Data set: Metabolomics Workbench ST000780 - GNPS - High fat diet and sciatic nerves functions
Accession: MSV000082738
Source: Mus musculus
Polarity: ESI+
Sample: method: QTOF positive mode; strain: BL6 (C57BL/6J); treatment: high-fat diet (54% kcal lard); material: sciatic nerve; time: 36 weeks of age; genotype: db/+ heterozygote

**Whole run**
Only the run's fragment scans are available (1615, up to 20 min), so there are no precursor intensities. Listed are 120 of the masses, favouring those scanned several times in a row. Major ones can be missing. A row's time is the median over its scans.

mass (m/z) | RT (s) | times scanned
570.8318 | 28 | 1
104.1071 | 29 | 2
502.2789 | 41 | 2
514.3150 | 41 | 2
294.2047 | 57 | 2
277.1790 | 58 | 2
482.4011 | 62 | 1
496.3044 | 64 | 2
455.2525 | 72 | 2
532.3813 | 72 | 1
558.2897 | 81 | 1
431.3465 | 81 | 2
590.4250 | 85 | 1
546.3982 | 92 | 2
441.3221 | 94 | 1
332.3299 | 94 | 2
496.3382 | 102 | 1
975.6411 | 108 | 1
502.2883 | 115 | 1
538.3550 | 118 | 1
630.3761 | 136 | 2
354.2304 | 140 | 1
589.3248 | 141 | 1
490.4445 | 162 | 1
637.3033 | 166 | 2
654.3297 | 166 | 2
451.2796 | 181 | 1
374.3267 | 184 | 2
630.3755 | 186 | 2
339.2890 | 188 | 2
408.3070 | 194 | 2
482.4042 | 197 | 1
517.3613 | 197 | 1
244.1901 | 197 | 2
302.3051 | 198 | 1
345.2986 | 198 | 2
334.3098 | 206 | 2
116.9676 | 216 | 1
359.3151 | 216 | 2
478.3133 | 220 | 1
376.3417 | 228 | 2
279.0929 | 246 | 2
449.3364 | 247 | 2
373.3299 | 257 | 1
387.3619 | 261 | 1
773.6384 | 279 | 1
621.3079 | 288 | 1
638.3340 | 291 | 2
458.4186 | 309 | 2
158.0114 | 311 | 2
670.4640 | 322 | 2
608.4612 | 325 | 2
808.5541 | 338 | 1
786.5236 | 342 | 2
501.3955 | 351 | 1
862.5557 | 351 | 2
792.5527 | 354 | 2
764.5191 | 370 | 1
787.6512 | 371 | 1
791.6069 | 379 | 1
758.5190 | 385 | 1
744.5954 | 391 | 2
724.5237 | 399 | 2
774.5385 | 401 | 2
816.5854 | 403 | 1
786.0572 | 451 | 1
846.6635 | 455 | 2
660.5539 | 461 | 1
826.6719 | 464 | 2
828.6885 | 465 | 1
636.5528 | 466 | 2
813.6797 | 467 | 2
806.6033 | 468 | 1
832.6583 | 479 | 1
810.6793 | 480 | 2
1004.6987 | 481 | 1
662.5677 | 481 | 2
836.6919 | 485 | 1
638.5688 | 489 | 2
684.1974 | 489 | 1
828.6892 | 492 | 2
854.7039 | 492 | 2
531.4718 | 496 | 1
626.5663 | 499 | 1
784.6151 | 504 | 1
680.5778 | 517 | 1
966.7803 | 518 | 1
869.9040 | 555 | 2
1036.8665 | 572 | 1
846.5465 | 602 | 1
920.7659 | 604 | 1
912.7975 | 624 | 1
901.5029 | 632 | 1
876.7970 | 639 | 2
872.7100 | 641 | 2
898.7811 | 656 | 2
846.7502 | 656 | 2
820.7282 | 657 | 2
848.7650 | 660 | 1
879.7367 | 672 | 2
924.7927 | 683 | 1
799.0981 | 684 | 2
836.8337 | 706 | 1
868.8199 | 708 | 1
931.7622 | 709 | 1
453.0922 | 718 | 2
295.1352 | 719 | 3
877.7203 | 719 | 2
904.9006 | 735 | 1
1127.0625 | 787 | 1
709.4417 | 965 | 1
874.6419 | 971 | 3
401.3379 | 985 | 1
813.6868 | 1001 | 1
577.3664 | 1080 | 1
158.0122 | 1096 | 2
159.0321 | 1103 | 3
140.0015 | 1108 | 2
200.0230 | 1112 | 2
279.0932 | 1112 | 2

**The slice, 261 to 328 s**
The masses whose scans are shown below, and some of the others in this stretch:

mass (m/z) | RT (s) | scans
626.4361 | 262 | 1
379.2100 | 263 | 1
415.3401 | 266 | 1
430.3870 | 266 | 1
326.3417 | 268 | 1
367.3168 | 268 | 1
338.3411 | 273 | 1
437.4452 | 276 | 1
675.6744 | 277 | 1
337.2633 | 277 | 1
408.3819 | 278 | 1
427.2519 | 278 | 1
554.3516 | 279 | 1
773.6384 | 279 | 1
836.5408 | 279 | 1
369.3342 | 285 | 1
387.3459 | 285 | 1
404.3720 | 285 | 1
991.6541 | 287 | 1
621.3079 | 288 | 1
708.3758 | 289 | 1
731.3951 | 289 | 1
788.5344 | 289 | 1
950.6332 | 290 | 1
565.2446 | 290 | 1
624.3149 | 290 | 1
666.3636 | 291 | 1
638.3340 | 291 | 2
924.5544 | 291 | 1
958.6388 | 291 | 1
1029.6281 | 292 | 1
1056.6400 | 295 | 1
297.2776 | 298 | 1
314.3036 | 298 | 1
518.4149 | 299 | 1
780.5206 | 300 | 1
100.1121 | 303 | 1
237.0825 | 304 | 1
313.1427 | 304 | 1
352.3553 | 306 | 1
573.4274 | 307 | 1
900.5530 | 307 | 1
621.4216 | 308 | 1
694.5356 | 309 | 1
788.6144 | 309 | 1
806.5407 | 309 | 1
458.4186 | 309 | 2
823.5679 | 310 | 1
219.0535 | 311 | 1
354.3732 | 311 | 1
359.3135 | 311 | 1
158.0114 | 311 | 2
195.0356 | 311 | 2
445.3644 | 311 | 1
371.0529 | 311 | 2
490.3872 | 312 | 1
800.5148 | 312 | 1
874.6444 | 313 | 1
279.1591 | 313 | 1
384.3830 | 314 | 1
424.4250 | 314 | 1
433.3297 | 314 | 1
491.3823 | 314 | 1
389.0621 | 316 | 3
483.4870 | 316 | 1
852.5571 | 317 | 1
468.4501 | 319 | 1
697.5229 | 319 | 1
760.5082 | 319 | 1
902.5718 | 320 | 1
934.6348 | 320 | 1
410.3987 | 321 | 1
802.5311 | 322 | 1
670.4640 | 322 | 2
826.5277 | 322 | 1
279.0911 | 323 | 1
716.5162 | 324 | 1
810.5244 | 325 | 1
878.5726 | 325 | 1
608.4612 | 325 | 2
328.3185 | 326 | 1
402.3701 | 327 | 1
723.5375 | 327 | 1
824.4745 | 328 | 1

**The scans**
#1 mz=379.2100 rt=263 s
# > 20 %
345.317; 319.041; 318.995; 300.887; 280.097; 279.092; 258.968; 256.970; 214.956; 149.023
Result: Best ion formula, uncertain: C21H31O6+.

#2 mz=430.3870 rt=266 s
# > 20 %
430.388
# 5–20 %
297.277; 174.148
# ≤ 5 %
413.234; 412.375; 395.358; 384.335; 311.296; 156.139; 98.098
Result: C25H52NO4+; most likely C25H51NO4 as [M+H]+. No structure assigned. Estimated probability 0.97. Class: Fatty Acyls.
Candidates for C25H51NO4 [M+H]+, with the chance of each: CCCCCCCCCCCCCCCC(=O)OC(C)CN(CC(C)O)CC(C)O (in silico) (0.17) | something else (0.83)
Peak formulas, by exact mass: 98.098 C6H12N+ | 156.139 C9H18NO+ | 174.148 C9H20NO2+ | 297.277 C19H37O2+ | 311.296 C20H39O2+ | 430.388 C25H52NO4+ precursor

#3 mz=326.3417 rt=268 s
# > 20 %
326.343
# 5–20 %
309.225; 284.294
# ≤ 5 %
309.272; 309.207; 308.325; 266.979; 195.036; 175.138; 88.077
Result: Best ion formula, uncertain: C21H44NO+. A better scan would help confirm this.

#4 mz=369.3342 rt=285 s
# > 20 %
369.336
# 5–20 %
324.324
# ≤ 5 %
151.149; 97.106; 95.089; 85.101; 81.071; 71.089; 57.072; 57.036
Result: Best ion formula, uncertain: C23H45O3+. This ion alone may not settle the call.

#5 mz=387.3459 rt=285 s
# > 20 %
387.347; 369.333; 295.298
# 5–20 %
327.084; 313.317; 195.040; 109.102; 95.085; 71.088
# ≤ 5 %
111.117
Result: Best ion formula, uncertain: C23H47O4+. A better scan would help confirm this.

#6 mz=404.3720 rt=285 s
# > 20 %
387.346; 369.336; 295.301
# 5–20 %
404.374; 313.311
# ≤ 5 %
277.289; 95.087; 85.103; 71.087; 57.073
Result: A weak lead: MG 20:0, C23H46O4, [M+NH4]+. Estimated probability 0.52.
Peak formulas, by exact mass: 295.301 C20H39O+ | 313.311 C20H41O2+ loss of C3H9NO2 | 369.336 C23H45O3+ loss of H2O + NH3 | 387.346 C23H47O4+ loss of NH3 | 404.374 C23H50NO4+ precursor

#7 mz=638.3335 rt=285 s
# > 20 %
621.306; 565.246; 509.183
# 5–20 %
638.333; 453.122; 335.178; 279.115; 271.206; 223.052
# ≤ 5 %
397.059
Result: Best ion formula, uncertain: C33H54NO7P2+.

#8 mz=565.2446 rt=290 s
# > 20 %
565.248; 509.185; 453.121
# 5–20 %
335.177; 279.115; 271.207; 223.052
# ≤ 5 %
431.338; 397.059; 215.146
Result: Best ion formula, uncertain: C29H43O7P2+. Estimated probability 0.58.
Peak formulas, by exact mass: 223.052 C11H12O3P+ | 271.207 C19H27O+ | 279.115 C15H20O3P+ | 397.059 C17H19O7P2+ | 453.121 C21H27O7P2+ | 509.185 C25H35O7P2+ loss of C4H8 | 565.248 C29H43O7P2+ precursor

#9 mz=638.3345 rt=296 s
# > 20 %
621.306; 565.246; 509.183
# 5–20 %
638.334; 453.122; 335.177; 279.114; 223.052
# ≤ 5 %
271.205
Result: Best ion formula, uncertain: C33H54NO7P2+.

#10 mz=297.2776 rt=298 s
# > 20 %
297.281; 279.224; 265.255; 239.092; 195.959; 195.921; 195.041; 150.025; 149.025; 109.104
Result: Best ion formula, uncertain: C19H37O2+. Much of the strong signal is not assigned to this ion.

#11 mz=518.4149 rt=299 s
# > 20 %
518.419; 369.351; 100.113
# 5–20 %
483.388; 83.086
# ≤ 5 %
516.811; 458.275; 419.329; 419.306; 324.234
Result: Fragments with one fitting formula: 100.113 C6H14N+, 83.086 C6H11+. Formula candidates: C32H56NO4+, score 0.21. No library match.

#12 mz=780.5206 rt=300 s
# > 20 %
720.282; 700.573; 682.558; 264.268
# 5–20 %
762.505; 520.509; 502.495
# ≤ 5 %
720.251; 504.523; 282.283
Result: C40H78NO11S+; most likely C40H77NO11S as [M+H]+. No structure assigned. Estimated probability 0.96. Class: Sphingolipids.
Peak formulas, by exact mass: 264.268 C18H34N+ | 502.495 C34H64NO+ | 520.509 C34H66NO2+ | 682.558 C40H76NO7+ loss of H2O4S | 700.573 C40H78NO8+ loss of SO3

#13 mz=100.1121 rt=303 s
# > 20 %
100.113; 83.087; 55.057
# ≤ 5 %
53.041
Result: The ion is C6H14N+.

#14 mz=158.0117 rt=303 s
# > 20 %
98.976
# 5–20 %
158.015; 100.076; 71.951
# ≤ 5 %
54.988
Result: Likely inorganic or metal-containing ion. Estimated probability 0.80.

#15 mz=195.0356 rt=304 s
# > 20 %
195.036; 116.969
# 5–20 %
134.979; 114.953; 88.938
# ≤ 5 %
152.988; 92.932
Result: Likely inorganic or metal-containing ion. Estimated probability 0.80.

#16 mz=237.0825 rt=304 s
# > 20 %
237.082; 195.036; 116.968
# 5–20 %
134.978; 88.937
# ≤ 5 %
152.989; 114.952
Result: Likely inorganic or metal-containing ion. Estimated probability 0.93.

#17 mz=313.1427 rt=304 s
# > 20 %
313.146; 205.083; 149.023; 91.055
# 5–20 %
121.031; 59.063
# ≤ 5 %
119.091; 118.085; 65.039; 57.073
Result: [M+H]+ of C19H20O4; probably Benzyl butyl phthalate, CCCCOC(=O)c1ccccc1C(=O)OCc1ccccc1 or a near isomer. Estimated probability 0.81. Class: Benzene and substituted derivatives.
Candidates for C19H20O4 [M+H]+, with the chance of each: Benzyl butyl phthalate, CCCCOC(=O)c1ccccc1C(=O)OCc1ccccc1 (0.45) | something else (0.55)
Peak formulas, by exact mass: 91.055 C7H7+ | 149.023 C8H5O3+ | 313.146 C19H21O4+ precursor

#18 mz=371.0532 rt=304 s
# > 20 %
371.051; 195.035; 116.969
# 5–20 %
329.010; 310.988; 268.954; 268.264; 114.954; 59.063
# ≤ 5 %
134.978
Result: Likely metal adduct ion. Estimated probability 0.78.

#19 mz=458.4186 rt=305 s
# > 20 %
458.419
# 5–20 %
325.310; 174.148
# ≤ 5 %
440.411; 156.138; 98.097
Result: C27H56NO4+; most likely C27H55NO4 as [M+H]+. No structure assigned. Estimated probability 0.94. Class: Fatty Acyls.
Candidates for C27H55NO4 [M+H]+, with the chance of each: CCCCCCCCCCCCCCCCCC(=O)OC(C)CN(CC(C)O)CC(C)O (in silico) (0.10) | something else (0.90)
Peak formulas, by exact mass: 98.097 C6H12N+ | 156.138 C9H18NO+ | 174.148 C9H20NO2+ | 325.310 C21H41O2+ | 440.411 C27H54NO3+ loss of H2O | 458.419 C27H56NO4+ precursor

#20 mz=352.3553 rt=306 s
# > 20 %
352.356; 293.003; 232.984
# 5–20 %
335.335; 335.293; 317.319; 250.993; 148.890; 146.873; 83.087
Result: Best ion formula, uncertain: C23H46NO+. A better scan would help confirm this.

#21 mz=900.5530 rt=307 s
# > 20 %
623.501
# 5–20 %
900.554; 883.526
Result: C47H83NO13P+; most likely C47H79O13P as [M+NH4]+. No structure assigned. Estimated probability 0.90. Class: Glycerophospholipids.

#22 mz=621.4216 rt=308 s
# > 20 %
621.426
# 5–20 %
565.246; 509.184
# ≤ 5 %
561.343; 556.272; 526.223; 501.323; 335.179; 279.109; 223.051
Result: Best ion formula, uncertain: C33H62N2NaO5S+. This ion alone may not settle the call.

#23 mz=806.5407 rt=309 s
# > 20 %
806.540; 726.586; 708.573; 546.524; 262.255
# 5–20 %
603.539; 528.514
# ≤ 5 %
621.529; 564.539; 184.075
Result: A weak lead: SHexCer 36:2;O2, C42H79NO11S, [M+H]+. Estimated probability 0.53.
Peak formulas, by exact mass: 184.075 C12H10NO+ | 262.255 C18H32N+ | 546.524 C36H68NO2+ | 564.539 C36H70NO3+ | 708.573 C42H78NO7+ loss of H2O4S | 726.586 C42H80NO8+ loss of SO3 | 806.540 C42H80NO11S+ precursor

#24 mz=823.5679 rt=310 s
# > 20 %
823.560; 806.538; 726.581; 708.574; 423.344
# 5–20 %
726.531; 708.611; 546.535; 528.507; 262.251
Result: Comes out with scan 23, and the two masses fit one molecule, C42H79NO11S, as [M+H]+ there and [M+NH4]+ here. A weak lead: SHexCer 36:2;O2, C42H79NO11S, [M+NH4]+. Estimated probability 0.58.
Peak formulas, by exact mass: 726.531 C41H76NO7S+ | 726.581 C41H78N2O8+•

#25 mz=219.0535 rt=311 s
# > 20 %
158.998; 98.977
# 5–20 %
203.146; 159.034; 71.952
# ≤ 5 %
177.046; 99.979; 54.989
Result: Likely metal adduct ion. Estimated probability 0.60.

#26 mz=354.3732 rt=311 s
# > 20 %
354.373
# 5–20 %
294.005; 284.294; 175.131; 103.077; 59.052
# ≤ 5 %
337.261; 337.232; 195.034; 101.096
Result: C23H48NO+; most likely C23H47NO as [M+H]+. No structure assigned.

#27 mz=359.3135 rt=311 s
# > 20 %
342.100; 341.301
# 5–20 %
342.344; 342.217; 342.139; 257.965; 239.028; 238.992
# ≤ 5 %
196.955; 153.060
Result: Best ion formula, uncertain: C21H43O4+. This spectrum alone may not be enough to confirm it.

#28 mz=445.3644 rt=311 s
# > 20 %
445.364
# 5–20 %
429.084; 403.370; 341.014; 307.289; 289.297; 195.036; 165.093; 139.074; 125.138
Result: Formula: undetermined. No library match.

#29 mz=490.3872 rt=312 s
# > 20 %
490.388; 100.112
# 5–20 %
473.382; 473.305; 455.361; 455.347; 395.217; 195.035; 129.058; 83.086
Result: Best ion formula, uncertain: C30H52NO4+. A better scan would help confirm this.

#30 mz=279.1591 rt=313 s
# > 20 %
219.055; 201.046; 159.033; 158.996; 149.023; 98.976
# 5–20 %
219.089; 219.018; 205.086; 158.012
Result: Reads as calcium adduct ion (CaC10H27N2O4+). Estimated probability 0.73.

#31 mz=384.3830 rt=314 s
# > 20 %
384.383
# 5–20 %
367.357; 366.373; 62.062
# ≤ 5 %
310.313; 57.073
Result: [M+H]+ of C24H49NO2; a weak lead is NAE 22:0, CCCCCCCCCCCCCCCCCCCCCC(=O)NCCO or something close to it. Estimated probability 0.69.
Peak formulas, by exact mass: 310.313 C20H40NO+ loss of C4H10O | 366.373 C24H48NO+ loss of H2O | 367.357 C24H47O2+ loss of NH3 | 384.383 C24H50NO2+ precursor

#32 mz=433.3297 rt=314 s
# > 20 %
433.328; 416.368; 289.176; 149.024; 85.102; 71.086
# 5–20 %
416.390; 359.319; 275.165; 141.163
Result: Fragments with one fitting formula: 141.163 C10H21+, 85.102 C6H13+, 71.086 C5H11+. Formula: undetermined. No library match.

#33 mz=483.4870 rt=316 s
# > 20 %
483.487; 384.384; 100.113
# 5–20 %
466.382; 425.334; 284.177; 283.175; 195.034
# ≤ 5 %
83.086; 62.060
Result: Best ion formula, uncertain: C30H63N2O2+. Estimated probability 0.68.
Peak formulas, by exact mass: 62.060 C2H8NO+ | 83.086 C6H11+ | 100.113 C6H14N+ | 384.384 C24H50NO2+ loss of C6H13N | 483.487 C30H63N2O2+ precursor

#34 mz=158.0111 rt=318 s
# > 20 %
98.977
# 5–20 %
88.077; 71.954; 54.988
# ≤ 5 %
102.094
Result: Likely inorganic or metal-containing ion. Estimated probability 0.80.

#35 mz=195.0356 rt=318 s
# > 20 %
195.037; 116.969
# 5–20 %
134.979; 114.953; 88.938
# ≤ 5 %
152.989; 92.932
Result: Likely inorganic or metal-containing ion. Estimated probability 0.80.

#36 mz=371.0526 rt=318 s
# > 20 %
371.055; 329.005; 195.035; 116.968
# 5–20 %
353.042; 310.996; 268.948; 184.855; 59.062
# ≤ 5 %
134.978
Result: Likely metal adduct ion. Estimated probability 0.78.

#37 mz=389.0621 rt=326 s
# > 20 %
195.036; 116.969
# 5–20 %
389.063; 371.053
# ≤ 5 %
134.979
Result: The ion at 195.036 would be the monomer if this is a proton-bound dimer. Neutral losses: H2O to 371.053. Formula: undetermined. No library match.

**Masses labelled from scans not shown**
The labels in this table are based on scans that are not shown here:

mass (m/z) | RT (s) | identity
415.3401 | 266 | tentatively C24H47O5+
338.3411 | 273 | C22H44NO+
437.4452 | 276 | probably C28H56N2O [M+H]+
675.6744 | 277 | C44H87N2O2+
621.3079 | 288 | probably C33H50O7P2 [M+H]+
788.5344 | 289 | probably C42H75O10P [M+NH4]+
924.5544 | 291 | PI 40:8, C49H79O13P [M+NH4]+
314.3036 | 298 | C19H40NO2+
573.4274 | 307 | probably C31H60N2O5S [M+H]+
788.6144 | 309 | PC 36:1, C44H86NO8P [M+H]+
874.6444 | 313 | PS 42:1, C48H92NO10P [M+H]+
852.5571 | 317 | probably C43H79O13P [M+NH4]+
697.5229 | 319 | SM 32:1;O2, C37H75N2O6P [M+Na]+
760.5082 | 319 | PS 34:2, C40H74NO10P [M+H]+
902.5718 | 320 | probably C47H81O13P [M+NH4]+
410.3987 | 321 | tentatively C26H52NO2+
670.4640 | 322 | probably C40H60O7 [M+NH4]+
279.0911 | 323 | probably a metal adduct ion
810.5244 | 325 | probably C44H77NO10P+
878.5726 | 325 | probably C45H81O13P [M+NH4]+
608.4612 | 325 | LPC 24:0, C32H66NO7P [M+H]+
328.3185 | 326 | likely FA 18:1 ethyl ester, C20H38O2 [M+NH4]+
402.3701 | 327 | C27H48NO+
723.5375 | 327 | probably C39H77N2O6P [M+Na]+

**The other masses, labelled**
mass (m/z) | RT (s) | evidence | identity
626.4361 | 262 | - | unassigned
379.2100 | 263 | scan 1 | tentatively C21H31O6+
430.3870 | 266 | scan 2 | probably C25H51NO4 [M+H]+
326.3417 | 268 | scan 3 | tentatively C21H44NO+
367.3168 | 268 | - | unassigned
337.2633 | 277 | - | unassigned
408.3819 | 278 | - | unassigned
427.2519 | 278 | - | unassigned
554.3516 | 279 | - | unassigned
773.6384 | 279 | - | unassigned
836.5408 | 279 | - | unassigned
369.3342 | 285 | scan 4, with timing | probably [M+H-H2O]+ of the molecule that gives 404.3720 (tentatively MG 20:0)
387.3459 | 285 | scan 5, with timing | probably [M+H]+ of the molecule that gives 404.3720 (tentatively MG 20:0)
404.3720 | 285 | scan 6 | tentatively MG 20:0, C23H46O4 [M+NH4]+
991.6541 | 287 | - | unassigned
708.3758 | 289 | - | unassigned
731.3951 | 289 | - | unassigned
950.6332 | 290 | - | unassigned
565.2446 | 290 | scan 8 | tentatively C29H43O7P2+
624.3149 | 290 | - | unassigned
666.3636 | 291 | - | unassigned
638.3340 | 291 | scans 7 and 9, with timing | probably [M+NH4]+ of the molecule that gives 621.3079 (C33H50O7P2)
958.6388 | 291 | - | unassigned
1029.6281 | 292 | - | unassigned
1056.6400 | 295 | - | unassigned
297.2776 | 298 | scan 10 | tentatively C19H37O2+ (the spectrum may be mixed)
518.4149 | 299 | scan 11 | unassigned
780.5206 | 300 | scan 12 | probably C40H77NO11S [M+H]+
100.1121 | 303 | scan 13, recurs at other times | probably C6H14N+ (perhaps background, or a peak's tail)
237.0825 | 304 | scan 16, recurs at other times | probably an inorganic or metal-containing ion (perhaps background, or a peak's tail)
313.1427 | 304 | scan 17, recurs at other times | likely Benzyl butyl phthalate or an isomer, C19H20O4 [M+H]+, usually a lab contaminant (perhaps background, or a peak's tail)
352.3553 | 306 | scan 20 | tentatively C23H46NO+
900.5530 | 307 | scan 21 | probably C47H79O13P [M+NH4]+
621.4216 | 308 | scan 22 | tentatively C33H62N2NaO5S+
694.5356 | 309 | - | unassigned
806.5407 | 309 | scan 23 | tentatively SHexCer 36:2;O2, C42H79NO11S [M+H]+
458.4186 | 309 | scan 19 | probably C27H55NO4 [M+H]+
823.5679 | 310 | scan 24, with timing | probably [M+NH4]+ of the molecule that gives 806.5407 (tentatively SHexCer 36:2;O2)
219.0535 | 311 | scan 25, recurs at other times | probably a metal adduct ion (perhaps background, or a peak's tail)
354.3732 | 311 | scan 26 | probably C23H47NO [M+H]+
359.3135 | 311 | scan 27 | tentatively C21H43O4+
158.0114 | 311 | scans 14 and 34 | probably an inorganic or metal-containing ion
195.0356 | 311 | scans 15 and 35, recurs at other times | probably an inorganic or metal-containing ion (perhaps background, or a peak's tail)
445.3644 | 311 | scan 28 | unassigned
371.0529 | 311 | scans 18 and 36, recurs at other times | probably a metal adduct ion (perhaps background, or a peak's tail)
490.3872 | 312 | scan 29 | tentatively C30H52NO4+
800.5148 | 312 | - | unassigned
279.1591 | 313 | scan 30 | probably a calcium adduct ion
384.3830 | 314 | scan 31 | tentatively NAE 22:0 or an isomer, C24H49NO2 [M+H]+
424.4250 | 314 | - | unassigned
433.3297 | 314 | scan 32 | unassigned
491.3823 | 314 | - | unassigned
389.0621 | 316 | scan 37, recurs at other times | unassigned (perhaps background, or a peak's tail)
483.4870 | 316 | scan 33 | tentatively C30H63N2O2+
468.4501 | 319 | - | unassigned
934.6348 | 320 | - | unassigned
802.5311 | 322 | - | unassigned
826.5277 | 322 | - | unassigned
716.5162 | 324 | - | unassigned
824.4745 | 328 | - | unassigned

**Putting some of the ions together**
- At 285 s, 3 masses probably come from one molecule, tentatively MG 20:0 (C23H46O4): 404.3720 [M+NH4]+, 387.3459 [M+H]+ and 369.3342 [M+H-H2O]+.
- At 288 s, 2 masses probably come from one molecule, C33H50O7P2: 621.3079 [M+H]+ and 638.3340 [M+NH4]+.
- At 309 s, 2 masses probably come from one molecule, tentatively SHexCer 36:2;O2 (C42H79NO11S): 806.5407 [M+H]+ and 823.5679 [M+NH4]+.